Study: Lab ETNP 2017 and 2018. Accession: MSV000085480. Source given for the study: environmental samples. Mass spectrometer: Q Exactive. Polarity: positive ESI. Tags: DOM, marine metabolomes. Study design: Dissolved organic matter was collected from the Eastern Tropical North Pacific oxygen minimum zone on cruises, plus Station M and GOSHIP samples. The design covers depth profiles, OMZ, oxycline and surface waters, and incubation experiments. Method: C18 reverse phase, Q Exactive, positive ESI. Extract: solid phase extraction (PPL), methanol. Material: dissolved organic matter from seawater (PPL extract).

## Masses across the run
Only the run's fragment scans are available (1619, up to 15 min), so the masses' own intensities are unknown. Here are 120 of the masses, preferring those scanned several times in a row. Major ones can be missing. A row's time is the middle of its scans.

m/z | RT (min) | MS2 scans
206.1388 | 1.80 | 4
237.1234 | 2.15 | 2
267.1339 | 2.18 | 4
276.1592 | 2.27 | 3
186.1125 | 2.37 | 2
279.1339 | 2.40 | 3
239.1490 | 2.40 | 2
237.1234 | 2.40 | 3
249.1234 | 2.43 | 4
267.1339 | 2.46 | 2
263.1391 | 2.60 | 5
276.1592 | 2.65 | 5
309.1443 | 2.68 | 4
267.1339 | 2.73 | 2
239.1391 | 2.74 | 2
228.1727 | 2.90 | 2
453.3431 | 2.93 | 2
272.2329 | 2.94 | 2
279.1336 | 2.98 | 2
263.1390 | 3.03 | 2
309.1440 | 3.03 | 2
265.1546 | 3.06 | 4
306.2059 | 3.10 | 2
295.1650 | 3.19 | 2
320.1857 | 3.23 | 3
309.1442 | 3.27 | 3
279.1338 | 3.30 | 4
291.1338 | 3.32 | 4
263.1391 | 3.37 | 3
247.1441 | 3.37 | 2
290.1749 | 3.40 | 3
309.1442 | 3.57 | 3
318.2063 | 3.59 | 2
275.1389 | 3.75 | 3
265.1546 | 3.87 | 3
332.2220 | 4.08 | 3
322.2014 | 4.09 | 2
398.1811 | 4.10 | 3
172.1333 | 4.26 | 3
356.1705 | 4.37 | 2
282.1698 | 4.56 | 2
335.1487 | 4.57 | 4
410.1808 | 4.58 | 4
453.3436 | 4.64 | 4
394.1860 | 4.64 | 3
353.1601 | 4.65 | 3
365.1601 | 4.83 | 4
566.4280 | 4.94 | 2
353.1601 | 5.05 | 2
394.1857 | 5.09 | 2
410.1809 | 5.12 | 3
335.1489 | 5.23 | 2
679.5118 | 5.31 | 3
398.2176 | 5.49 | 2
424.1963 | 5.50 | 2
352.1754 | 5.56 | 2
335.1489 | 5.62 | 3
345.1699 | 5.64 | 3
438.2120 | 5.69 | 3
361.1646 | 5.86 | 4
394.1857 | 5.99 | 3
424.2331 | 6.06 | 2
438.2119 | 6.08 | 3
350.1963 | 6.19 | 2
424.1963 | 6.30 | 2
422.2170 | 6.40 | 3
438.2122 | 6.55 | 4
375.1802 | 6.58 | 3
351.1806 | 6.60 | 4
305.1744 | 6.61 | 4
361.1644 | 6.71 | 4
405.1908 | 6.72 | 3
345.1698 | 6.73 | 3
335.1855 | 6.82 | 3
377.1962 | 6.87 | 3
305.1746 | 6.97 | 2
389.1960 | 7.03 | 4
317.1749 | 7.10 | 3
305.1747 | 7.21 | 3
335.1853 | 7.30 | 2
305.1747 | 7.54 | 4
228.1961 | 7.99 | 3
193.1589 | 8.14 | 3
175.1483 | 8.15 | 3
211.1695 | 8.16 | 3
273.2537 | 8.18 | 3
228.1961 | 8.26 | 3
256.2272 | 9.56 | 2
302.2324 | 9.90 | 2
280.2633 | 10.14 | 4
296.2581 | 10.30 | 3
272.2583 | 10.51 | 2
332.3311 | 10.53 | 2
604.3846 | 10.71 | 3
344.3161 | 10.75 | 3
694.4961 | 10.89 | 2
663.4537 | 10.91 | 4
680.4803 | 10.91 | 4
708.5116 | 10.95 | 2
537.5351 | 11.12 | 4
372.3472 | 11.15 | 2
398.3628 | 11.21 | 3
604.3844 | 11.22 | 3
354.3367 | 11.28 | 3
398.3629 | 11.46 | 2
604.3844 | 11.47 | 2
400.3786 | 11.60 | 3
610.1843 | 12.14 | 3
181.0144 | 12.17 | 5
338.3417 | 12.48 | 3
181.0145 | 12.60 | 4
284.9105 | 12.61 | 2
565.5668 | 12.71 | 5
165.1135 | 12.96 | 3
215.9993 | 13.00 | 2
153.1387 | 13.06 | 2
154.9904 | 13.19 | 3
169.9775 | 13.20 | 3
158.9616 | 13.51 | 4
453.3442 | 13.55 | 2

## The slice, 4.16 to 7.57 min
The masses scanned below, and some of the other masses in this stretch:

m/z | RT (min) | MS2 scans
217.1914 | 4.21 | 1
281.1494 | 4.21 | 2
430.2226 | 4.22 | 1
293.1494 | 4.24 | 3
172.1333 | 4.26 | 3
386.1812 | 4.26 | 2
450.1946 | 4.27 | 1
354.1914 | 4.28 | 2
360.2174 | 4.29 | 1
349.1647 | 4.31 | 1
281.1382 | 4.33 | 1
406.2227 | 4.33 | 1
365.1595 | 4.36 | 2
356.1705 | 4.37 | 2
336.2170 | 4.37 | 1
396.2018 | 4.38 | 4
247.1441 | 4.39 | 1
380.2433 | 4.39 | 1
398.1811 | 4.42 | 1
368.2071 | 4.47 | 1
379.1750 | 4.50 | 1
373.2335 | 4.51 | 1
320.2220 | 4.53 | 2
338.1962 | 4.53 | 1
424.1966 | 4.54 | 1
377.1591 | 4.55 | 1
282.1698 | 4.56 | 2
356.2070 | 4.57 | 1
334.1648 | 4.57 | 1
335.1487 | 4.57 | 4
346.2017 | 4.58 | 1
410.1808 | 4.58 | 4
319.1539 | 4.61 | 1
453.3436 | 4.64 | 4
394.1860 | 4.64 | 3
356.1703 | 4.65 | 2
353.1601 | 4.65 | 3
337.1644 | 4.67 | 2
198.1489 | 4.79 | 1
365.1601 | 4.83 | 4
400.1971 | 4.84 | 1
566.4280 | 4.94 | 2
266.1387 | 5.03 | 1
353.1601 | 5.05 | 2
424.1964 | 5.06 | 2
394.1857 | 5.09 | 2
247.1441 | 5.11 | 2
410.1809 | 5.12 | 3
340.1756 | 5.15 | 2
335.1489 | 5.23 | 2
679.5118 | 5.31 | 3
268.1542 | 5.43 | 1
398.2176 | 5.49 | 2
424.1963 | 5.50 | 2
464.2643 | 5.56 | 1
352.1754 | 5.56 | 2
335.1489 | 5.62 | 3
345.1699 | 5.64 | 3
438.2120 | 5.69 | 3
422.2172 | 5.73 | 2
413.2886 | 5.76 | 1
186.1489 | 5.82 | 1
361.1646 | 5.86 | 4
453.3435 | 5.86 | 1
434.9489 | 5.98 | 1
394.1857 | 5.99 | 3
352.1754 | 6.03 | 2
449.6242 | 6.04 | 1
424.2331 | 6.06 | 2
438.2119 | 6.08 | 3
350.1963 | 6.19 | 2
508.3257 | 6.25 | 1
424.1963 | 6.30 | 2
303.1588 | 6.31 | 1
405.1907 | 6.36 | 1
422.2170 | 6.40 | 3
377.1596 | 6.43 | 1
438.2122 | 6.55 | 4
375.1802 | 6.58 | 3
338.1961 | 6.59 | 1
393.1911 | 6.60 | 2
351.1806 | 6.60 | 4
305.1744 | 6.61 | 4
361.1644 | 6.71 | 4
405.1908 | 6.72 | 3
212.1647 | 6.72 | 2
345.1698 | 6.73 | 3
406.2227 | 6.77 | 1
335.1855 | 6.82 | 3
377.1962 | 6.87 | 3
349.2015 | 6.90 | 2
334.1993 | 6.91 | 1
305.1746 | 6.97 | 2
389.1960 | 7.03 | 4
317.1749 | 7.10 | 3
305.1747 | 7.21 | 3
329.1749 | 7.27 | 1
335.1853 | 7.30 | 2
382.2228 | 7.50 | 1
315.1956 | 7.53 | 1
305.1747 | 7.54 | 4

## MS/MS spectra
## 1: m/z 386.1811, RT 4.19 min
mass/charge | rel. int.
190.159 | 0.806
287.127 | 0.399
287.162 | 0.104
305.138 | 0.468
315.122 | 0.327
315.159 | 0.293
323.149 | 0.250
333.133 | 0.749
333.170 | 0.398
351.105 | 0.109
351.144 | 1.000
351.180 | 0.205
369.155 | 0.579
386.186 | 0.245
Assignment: Ion formula C18H28NO8+; adduct and structure open. (p = 1.00).
Fragment ions: 369.155 = C18H25O8+ loss of NH3; 351.144 = C18H23O7+ loss of H2O + NH3; 333.133 = C18H21O6+ loss of 2 H2O + NH3; 323.149 = C17H23O6+ loss of CH5NO2; 315.122 = C18H19O5+; 305.138 = C17H21O5+; 287.127 = C17H19O4+; 190.159 = C13H20N+ loss of C5H8O8

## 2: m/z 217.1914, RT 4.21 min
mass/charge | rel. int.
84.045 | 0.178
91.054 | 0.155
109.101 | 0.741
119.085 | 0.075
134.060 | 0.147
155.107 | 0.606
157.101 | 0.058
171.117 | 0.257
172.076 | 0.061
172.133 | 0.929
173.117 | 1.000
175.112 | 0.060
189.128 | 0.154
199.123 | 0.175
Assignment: Possibly a dimer of the ion at 109.101. Mass differences fit C2H7N to 172.133. Low-mass fragments fit 172.133 C9H18NO2+, 109.101 C8H13+.

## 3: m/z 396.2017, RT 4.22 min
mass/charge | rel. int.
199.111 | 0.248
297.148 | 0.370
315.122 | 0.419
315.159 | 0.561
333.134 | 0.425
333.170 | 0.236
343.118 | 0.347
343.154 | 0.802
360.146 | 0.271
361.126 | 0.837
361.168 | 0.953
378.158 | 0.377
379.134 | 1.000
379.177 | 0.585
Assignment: C20H30NO7+; most likely C20H26O7 as [M+NH4]+. No structure assigned. (p = 0.95).
Fragment ions: 343.154 = C20H23O5+ loss of 2 H2O + NH3; 333.170 = C19H25O5+ loss of CH5NO2; 333.134 = C18H21O6+; 315.159 = C19H23O4+; 315.122 = C18H19O5+; 297.148 = C19H21O3+

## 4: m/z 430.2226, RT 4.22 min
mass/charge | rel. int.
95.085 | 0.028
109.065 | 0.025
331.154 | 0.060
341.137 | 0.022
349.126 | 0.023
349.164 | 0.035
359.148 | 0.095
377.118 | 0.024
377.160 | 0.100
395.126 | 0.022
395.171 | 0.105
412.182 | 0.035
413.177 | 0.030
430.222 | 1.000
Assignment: Low-mass fragments fit 109.065 C7H9O+, 95.085 C7H11+.

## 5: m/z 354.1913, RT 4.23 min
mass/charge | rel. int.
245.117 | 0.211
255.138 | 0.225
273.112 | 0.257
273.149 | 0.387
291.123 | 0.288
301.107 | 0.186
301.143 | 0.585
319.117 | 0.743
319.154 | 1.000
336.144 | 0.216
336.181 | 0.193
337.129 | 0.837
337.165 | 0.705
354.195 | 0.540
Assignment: Mass differences fit NH3 to 337.165, H2O to 336.181, H2O + NH3 to 319.154.

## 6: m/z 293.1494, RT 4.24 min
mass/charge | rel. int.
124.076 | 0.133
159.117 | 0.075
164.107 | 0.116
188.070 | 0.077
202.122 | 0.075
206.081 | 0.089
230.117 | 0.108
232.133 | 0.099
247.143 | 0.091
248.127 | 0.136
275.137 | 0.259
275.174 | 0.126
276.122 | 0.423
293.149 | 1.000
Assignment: C15H21N2O4+; most likely C15H20N2O4 as [M+H]+. No structure assigned. (p = 0.72).
Structure candidates for C15H20N2O4 [M+H]+, most likely first: 0.17 Bripiodionen, CC(C)C1OC(=C2C(=O)C(CC(N)=O)N=C2O)C=CC1C; 0.09 Epiderstatin, CC1CC(C)C(O)=NC1=CC(=O)CC1CC(=O)N=C(O)C1; 0.74 none of these
Fragment ions: 293.149 = C15H21N2O4+ (precursor); 276.122 = C15H18NO4+ loss of NH3; 248.127 = C14H18NO3+ loss of CH3NO; 232.133 = C14H18NO2+ loss of CH3NO2; 230.117 = C14H16NO2+ loss of CH5NO2; 206.081 = C11H12NO3+ loss of C4H9NO; 188.070 = C11H10NO2+ loss of C4H11NO2; 164.107 = C10H14NO+ loss of C5H7NO3; 159.117 = C12H15+ loss of C3H6N2O4; 124.076 = C7H10NO+ loss of C8H11NO3

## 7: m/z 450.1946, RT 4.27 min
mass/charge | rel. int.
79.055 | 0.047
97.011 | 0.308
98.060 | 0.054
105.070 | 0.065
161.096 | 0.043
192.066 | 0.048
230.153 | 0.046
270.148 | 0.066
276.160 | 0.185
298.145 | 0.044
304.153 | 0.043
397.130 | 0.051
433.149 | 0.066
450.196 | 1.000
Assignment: Candidate ion formulas, none certain: C23H32NO6S+ 0.60. If C23H32NO6S+: fragments: 304.153 C17H22NO4+, 276.160 C16H22NO3+, 270.148 C17H20NO2+, 230.153 C15H20NO+, 192.066 C10H10NO3+, 161.096 C11H13O+, 105.070 C8H9+, 98.060 C5H8NO+, 97.011 C5H5S+, 79.055 C6H7+.

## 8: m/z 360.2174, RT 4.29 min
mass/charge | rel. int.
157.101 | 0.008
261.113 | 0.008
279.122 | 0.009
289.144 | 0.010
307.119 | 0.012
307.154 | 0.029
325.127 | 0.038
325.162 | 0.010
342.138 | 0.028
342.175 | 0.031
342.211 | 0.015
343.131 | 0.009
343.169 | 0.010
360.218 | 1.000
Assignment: Tentative composition C21H30NO4+.

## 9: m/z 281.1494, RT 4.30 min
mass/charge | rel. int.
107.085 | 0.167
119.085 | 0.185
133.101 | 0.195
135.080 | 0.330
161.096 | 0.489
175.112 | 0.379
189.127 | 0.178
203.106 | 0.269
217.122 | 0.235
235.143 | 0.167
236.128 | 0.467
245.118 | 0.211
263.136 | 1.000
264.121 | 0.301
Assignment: Mass differences fit CH3NO to 236.128, CH2O2 to 235.143. Low-mass fragments fit 135.080 C9H11O+, 133.101 C10H13+, 119.085 C9H11+, 107.085 C8H11+.

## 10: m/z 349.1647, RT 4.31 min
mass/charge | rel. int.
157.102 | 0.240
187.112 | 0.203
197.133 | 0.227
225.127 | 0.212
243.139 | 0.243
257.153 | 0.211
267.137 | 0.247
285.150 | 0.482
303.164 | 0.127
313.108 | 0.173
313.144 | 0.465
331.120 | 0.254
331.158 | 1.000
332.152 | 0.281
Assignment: Mass differences fit 2 H2O to 313.144, CH2O2 + H2O to 285.150, C6H10O5 to 187.112. Low-mass fragments fit 157.102 C12H13+.

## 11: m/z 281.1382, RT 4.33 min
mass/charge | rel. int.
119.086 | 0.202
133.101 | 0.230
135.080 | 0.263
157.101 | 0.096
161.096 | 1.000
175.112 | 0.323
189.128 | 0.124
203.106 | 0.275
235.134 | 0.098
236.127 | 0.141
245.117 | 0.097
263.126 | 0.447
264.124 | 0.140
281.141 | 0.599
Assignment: Mass differences fit C6H10O4 to 135.080, C6H10O5 to 119.086. Low-mass fragments fit 157.101 C12H13+, 135.080 C9H11O+, 133.101 C10H13+, 119.086 C9H11+.

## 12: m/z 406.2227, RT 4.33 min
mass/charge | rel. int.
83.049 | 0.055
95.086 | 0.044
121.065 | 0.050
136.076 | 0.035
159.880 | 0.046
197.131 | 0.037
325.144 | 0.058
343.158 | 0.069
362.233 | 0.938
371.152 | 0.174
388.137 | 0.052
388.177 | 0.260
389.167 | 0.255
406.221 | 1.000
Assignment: Tentative composition C22H32NO6+. (p = 0.72).
Fragment ions: 406.221 = C22H32NO6+ (precursor); 362.233 = C21H32NO4+ loss of CO2; 325.144 = C20H21O4+; 121.065 = C8H9O+; 95.086 = C7H11+; 83.049 = C5H7O+

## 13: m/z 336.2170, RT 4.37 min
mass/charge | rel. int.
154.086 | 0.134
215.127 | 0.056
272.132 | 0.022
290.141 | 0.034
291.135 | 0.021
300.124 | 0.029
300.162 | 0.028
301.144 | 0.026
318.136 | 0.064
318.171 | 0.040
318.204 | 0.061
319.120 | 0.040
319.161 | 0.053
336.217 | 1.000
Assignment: Ion formula C19H30NO4+; adduct and structure open.

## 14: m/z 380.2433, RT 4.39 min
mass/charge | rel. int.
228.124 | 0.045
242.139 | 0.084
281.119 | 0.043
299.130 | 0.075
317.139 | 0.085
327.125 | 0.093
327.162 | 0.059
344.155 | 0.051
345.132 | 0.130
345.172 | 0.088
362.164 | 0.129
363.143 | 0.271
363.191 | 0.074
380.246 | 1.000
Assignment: Unassigned.

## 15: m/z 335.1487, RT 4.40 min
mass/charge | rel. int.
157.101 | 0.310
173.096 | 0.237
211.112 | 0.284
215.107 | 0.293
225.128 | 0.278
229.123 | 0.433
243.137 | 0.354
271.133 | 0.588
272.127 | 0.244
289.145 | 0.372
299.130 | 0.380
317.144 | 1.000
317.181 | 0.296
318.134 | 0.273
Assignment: Mass differences fit CH2O2 + H2O to 271.133, C6H10O5 to 173.096. Low-mass fragments fit 157.101 C12H13+.

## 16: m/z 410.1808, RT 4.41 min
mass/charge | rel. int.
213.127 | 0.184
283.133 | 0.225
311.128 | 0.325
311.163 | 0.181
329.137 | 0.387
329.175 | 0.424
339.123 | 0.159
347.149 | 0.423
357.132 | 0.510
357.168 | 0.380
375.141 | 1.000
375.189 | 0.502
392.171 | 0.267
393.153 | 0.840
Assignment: Ion formula C20H28NO8+; adduct and structure open.

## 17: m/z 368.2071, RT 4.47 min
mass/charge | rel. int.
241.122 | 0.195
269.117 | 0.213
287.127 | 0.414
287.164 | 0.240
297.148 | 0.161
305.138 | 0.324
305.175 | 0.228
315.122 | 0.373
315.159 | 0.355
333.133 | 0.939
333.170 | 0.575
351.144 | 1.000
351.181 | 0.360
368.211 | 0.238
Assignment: C19H30NO6+; most likely C19H26O6 as [M+NH4]+. No structure assigned. (p = 0.94).
Fragment ions: 368.211 = C19H30NO6+ (precursor); 351.181 = C19H27O6+ loss of NH3; 333.170 = C19H25O5+ loss of H2O + NH3; 315.159 = C19H23O4+ loss of 2 H2O + NH3; 305.175 = C18H25O4+ loss of CH5NO2; 305.138 = C17H21O5+; 297.148 = C19H21O3+; 287.164 = C18H23O3+; 287.127 = C17H19O4+; 269.117 = C17H17O3+; 241.122 = C16H17O2+

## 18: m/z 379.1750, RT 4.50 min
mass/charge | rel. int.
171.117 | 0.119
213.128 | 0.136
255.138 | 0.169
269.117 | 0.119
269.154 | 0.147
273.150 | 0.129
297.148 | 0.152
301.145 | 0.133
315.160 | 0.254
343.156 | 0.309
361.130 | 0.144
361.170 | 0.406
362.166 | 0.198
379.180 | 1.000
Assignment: Mass differences fit CH2O2 + H2O to 315.160. Low-mass fragments fit 171.117 C13H15+.

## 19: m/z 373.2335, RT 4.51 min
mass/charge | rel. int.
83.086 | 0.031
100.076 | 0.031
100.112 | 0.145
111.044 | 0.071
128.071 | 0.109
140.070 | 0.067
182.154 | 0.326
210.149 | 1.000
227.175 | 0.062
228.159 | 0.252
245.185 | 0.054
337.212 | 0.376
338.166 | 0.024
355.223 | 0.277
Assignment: Likely O=C(O)CCCCC(=O)NCCCCCCNC(=O)CCCCC(=O)O (C18H32N2O6, [M+H]+). (p = 0.75).
Structure candidates for C18H32N2O6 [M+H]+, most likely first: 0.75 O=C(O)CCCCC(=O)NCCCCCCNC(=O)CCCCC(=O)O; 0.25 none of these
Fragment ions: 355.223 = C18H31N2O5+ loss of H2O; 337.212 = C18H29N2O4+ loss of 2 H2O; 245.185 = C12H25N2O3+ from *NCCCCCCNC(=O)CCCCC(=O)O; 228.159 = C12H22NO3+ from *CCCCCCNC(=O)CCCCC(=O)O; 227.175 = C12H23N2O2+ loss of C6H10O4; 210.149 = C12H20NO2+ loss of C6H13NO4; 182.154 = C11H20NO+ loss of C7H13NO5; 140.070 = C7H10NO2+; 128.071 = C6H10NO2+; 111.044 = C6H7O2+; 100.112 = C6H14N+

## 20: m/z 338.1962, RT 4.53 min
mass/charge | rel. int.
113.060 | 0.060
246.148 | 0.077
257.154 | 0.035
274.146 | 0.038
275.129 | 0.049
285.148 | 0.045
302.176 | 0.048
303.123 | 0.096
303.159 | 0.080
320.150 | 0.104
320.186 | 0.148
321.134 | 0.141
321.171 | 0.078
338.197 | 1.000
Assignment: Ion formula C18H28NO5+; adduct and structure open.

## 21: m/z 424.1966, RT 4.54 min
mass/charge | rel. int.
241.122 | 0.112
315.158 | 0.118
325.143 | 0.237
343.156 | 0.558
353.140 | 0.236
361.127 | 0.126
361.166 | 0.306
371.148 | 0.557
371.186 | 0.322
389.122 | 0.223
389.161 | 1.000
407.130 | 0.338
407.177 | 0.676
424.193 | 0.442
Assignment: C21H30NO8+; most likely C21H26O8 as [M+NH4]+. No structure assigned.

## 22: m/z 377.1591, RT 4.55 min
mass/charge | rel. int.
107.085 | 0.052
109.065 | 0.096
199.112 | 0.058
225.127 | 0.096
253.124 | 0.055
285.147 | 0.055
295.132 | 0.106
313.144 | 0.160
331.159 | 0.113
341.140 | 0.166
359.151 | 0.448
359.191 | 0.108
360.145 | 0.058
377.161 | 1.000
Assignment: Ion formula C20H25O7+; adduct and structure open.

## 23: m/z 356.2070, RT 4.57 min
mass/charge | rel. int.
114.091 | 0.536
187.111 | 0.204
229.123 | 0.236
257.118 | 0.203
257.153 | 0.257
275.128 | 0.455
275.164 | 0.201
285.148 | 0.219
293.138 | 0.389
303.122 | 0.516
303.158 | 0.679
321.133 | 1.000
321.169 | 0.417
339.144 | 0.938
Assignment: Ion formula C18H30NO6+; adduct and structure open. (p = 0.99).
Fragment ions: 321.169 = C18H25O5+ loss of H2O + NH3; 303.158 = C18H23O4+ loss of 2 H2O + NH3; 293.138 = C16H21O5+; 285.148 = C18H21O3+; 275.164 = C17H23O3+; 275.128 = C16H19O4+; 257.153 = C17H21O2+; 229.123 = C15H17O2+; 187.111 = C13H15O+

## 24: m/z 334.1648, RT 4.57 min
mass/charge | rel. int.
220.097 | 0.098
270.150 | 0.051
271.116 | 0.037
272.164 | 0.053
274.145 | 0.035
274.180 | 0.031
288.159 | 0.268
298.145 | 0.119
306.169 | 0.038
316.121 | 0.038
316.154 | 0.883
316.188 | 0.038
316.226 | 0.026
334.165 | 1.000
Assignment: C18H24NO5+; most likely C18H23NO5 as [M+H]+. No structure assigned. (p = 0.72).
Fragment ions: 334.165 = C18H24NO5+ (precursor); 316.154 = C18H22NO4+ loss of H2O; 306.169 = C17H24NO4+ loss of CO; 298.145 = C18H20NO3+ loss of 2 H2O; 288.159 = C17H22NO3+ loss of CH2O2; 274.145 = C16H20NO3+ loss of C2H4O2; 272.164 = C17H22NO2+ loss of CH2O3; 220.097 = C12H14NO3+ loss of C6H10O2

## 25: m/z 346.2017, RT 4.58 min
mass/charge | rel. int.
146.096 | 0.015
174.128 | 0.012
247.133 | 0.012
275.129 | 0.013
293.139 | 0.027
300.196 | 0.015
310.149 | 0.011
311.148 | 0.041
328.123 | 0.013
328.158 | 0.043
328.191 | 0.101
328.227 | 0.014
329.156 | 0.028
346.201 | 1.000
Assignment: Tentative composition C20H28NO4+.

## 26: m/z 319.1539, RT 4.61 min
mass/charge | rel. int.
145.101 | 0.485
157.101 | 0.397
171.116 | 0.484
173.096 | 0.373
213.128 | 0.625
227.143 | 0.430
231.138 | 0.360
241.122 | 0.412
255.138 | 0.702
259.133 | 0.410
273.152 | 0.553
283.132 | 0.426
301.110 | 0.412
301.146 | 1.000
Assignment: Mass differences fit 2 H2O to 283.132, C2H4O2 to 259.133, CH2O2 + H2O to 255.138, C6H10O5 to 157.101. Low-mass fragments fit 171.116 C13H15+, 157.101 C12H13+, 145.101 C11H13+.

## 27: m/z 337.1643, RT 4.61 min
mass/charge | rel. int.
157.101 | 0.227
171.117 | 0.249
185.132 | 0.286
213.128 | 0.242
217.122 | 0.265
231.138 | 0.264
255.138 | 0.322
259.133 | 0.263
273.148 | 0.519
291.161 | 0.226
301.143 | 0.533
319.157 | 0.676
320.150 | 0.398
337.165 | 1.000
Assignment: C18H25O6+; most likely C18H24O6 as [M+H]+. No structure assigned. (p = 0.92).
Fragment ions: 337.165 = C18H25O6+ (precursor); 301.143 = C18H21O4+ loss of 2 H2O; 273.148 = C17H21O3+ loss of CH2O2 + H2O; 259.133 = C16H19O3+ loss of C2H6O3; 255.138 = C17H19O2+; 231.138 = C15H19O2+ loss of C3H6O4; 217.122 = C14H17O2+ loss of C4H8O4; 213.128 = C15H17O+ loss of C3H8O5; 185.132 = C14H17+ loss of C4H8O6; 171.117 = C13H15+ loss of C5H10O6; 157.101 = C12H13+ loss of C6H12O6

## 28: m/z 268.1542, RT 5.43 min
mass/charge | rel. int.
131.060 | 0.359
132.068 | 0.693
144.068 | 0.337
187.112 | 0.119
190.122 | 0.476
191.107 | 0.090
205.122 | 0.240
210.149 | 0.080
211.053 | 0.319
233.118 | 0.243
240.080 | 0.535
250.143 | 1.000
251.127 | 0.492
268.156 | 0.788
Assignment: Mass differences fit NH3 to 251.127, H2O to 250.143, H2O + NH3 to 233.118. Low-mass fragments fit 131.060 C8H7N2+.

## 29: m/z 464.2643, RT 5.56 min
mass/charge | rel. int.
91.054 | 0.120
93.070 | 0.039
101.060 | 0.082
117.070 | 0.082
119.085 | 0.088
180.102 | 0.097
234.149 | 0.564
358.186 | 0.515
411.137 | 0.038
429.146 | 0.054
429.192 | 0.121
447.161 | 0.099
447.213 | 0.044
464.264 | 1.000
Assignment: Ion formula C25H38NO7+; adduct and structure open. A better scan would help confirm this. (p = 0.90).
Fragment ions: 464.264 = C25H38NO7+ (precursor); 358.186 = C17H28NO7+ loss of C8H10; 234.149 = C14H20NO2+; 180.102 = C10H14NO2+; 119.085 = C9H11+; 117.070 = C9H9+; 101.060 = C5H9O2+; 93.070 = C7H9+; 91.054 = C7H7+

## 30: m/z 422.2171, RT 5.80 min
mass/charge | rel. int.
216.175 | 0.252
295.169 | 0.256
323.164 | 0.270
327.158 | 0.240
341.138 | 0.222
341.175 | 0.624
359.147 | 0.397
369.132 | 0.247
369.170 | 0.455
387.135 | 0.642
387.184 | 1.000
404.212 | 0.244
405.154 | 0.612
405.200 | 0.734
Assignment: Ion formula C22H32NO7+; adduct and structure open.

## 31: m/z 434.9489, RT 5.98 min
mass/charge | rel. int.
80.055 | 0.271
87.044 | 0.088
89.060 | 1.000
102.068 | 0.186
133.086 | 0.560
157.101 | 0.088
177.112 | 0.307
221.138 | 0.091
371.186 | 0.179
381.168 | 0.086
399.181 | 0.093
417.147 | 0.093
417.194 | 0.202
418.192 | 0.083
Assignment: Low-mass fragments fit 157.101 C12H13+, 133.086 C6H13O3+, 89.060 C4H9O2+, 87.044 C4H7O2+.

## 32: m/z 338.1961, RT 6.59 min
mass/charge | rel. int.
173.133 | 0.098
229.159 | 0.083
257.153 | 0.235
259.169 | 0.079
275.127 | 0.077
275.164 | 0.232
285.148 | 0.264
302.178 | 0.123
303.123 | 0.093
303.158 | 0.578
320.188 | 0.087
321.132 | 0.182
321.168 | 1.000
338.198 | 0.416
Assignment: C18H28NO5+; most likely C18H24O5 as [M+NH4]+. No structure assigned. (p = 0.98).
Fragment ions: 338.198 = C18H28NO5+ (precursor); 303.158 = C18H23O4+ loss of H2O + NH3; 285.148 = C18H21O3+ loss of 2 H2O + NH3; 275.164 = C17H23O3+ loss of CH5NO2; 275.127 = C16H19O4+; 259.169 = C17H23O2+ loss of CH5NO3; 257.153 = C17H21O2+; 229.159 = C16H21O+ loss of C2H7NO4; 173.133 = C13H17+ loss of C5H11NO5

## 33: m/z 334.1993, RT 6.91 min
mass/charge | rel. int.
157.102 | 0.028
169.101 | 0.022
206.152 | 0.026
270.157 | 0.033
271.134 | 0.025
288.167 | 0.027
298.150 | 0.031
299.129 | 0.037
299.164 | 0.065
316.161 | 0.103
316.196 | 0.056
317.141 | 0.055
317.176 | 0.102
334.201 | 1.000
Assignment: Ion formula C17H29NNaO4+; adduct and structure open. This ion alone may not settle the call.

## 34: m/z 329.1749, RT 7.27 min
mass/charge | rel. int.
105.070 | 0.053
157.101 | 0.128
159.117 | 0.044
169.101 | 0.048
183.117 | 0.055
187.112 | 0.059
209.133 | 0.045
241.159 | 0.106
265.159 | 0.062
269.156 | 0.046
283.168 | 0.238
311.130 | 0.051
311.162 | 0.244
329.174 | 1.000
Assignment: Ion formula C20H25O4+; adduct and structure open. (p = 1.00).
Fragment ions: 329.174 = C20H25O4+ (precursor); 265.159 = C19H21O+ loss of CH2O2 + H2O; 241.159 = C17H21O+ loss of C3H4O3; 209.133 = C16H17+ loss of C4H8O4; 187.112 = C13H15O+ loss of C7H10O3; 183.117 = C14H15+ loss of C6H10O4; 169.101 = C13H13+ loss of C7H12O4; 159.117 = C12H15+ loss of C8H10O4; 157.101 = C12H13+ loss of C8H12O4; 105.070 = C8H9+

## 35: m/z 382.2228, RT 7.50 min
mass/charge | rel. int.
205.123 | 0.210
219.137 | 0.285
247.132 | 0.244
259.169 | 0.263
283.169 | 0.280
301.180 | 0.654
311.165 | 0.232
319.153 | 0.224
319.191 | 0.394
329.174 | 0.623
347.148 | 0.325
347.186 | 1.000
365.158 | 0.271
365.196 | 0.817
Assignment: C20H32NO6+; most likely C20H28O6 as [M+NH4]+. No structure assigned. (p = 0.96).
Fragment ions: 365.196 = C20H29O6+ loss of NH3; 347.186 = C20H27O5+ loss of H2O + NH3; 329.174 = C20H25O4+ loss of 2 H2O + NH3; 319.191 = C19H27O4+ loss of CH5NO2; 319.153 = C18H23O5+; 311.165 = C20H23O3+; 301.180 = C19H25O3+; 283.169 = C19H23O2+; 259.169 = C17H23O2+ loss of C3H9NO4; 247.132 = C15H19O3+ loss of C5H13NO3; 219.137 = C14H19O2+ loss of C6H13NO4; 205.123 = C13H17O2+ loss of C7H15NO4

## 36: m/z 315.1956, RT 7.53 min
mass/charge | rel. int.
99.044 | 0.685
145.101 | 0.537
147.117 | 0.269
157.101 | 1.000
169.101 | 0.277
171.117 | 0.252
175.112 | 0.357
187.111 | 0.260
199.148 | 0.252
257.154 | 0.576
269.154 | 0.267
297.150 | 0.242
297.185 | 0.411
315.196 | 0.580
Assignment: Ion formula C20H27O3+; adduct and structure open. (p = 1.00).
Fragment ions: 315.196 = C20H27O3+ (precursor); 297.185 = C20H25O2+ loss of H2O; 269.154 = C18H21O2+ loss of C2H6O; 257.154 = C17H21O2+ loss of C3H6O; 199.148 = C15H19+ loss of C5H8O3; 187.111 = C13H15O+ loss of C7H12O2; 175.112 = C12H15O+ loss of C8H12O2; 171.117 = C13H15+ loss of C7H12O3; 169.101 = C13H13+ loss of C7H14O3; 157.101 = C12H13+ loss of C8H14O3; 147.117 = C11H15+ loss of C9H12O3; 145.101 = C11H13+ loss of C9H14O3; 99.044 = C5H7O2+

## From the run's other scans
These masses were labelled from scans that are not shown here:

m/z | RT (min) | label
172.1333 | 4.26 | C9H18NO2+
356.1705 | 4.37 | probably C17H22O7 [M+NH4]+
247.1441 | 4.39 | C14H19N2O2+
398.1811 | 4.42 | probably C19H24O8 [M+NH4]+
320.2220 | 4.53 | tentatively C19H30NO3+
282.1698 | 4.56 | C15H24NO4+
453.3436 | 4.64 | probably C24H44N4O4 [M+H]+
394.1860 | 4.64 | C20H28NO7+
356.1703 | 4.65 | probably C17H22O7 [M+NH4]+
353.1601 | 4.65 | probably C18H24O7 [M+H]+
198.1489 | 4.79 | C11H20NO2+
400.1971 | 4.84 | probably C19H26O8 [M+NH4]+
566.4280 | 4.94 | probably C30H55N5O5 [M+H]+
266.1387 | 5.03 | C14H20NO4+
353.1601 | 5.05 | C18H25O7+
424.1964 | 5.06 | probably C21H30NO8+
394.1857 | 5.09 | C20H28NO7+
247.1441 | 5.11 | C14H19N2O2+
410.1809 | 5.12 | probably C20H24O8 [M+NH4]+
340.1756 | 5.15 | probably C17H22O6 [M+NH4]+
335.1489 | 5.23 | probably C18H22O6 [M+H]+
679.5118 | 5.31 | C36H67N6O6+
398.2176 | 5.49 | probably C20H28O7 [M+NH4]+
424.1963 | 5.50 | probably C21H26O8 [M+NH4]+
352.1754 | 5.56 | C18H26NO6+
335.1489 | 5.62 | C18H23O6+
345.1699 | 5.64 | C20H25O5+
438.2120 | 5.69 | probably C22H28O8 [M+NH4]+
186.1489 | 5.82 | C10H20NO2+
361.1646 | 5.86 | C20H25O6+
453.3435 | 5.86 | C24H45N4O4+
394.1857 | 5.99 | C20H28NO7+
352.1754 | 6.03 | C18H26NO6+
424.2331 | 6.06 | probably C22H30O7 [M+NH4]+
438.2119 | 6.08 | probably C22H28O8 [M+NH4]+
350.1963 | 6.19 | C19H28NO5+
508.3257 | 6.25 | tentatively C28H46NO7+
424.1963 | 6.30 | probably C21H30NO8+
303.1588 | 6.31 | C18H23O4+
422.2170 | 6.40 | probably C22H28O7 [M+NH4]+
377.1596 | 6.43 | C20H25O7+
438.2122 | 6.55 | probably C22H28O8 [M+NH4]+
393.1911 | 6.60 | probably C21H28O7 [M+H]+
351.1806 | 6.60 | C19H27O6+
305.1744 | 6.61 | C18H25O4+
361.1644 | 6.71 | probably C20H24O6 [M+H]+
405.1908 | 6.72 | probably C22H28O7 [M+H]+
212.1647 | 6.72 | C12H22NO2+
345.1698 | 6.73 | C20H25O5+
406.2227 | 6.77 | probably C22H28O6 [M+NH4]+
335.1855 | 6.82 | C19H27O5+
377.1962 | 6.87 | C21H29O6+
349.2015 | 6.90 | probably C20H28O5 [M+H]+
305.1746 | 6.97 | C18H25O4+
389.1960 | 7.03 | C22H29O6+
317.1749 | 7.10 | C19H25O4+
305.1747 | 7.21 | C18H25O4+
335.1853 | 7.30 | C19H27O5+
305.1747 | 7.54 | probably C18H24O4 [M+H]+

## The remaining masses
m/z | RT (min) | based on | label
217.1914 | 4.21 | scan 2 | unlabelled
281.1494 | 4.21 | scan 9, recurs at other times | unlabelled (perhaps background, or a peak's tail)
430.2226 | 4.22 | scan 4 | unlabelled
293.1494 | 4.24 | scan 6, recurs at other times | probably C15H20N2O4 [M+H]+ (perhaps background, or a peak's tail)
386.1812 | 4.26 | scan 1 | C18H28NO8+
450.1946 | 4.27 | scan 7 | unlabelled
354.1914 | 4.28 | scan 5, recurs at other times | unlabelled (perhaps background, or a peak's tail)
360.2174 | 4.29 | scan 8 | tentatively C21H30NO4+
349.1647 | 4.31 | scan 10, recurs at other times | unlabelled (perhaps background, or a peak's tail)
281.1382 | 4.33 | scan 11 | unlabelled
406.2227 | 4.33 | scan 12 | tentatively C22H32NO6+
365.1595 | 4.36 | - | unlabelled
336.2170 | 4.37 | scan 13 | probably C19H30NO4+
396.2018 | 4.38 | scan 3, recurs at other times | probably C20H26O7 [M+NH4]+ (perhaps background, or a peak's tail)
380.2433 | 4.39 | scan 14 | unlabelled
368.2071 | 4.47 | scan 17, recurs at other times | probably C19H26O6 [M+NH4]+ (perhaps background, or a peak's tail)
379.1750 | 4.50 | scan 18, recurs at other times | unlabelled (perhaps background, or a peak's tail)
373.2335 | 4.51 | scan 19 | likely O=C(O)CCCCC(=O)NCCCCCCNC(=O)CCCCC(=O)O, C18H32N2O6 [M+H]+, usually a lab contaminant
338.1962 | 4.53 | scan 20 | probably C18H28NO5+
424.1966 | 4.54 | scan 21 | probably C21H26O8 [M+NH4]+
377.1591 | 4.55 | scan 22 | probably C20H25O7+
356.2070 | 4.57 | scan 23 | C18H30NO6+
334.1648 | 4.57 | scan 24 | probably C18H23NO5 [M+H]+
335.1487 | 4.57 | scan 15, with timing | probably [M+H-H2O]+ of the molecule that gives 353.1601 (C18H24O7)
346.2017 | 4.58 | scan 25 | tentatively C20H28NO4+
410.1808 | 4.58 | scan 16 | probably C20H28NO8+
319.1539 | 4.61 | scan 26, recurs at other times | unlabelled (perhaps background, or a peak's tail)
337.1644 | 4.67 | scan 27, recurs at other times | probably C18H24O6 [M+H]+ (perhaps background, or a peak's tail)
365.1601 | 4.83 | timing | probably [M+H-H2O]+ of the molecule that gives 400.1971 (C19H26O8)
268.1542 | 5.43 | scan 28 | unlabelled
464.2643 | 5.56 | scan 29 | probably C25H38NO7+
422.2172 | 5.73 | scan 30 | probably C22H32NO7+
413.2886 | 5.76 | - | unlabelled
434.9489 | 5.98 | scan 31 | unlabelled
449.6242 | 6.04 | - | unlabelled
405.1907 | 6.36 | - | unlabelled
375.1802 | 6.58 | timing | probably [M+H-H2O]+ of the molecule that gives 393.1911 (C21H28O7)
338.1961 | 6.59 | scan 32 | probably C18H24O5 [M+NH4]+
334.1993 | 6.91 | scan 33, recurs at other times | probably C17H29NNaO4+ (perhaps background, or a peak's tail)
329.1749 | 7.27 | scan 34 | C20H25O4+
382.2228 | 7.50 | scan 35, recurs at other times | probably C20H28O6 [M+NH4]+ (perhaps background, or a peak's tail)
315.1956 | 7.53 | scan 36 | C20H27O3+

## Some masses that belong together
- At 4.65 min, 2 masses probably come from one molecule, C18H24O7: 353.1601 [M+H]+ and 335.1487 [M+H-H2O]+.
- At 4.84 min, 2 masses probably come from one molecule, C19H26O8: 400.1971 [M+NH4]+ and 365.1601 [M+H-H2O]+.
- At 6.60 min, 2 masses probably come from one molecule, C21H28O7: 393.1911 [M+H]+ and 375.1802 [M+H-H2O]+.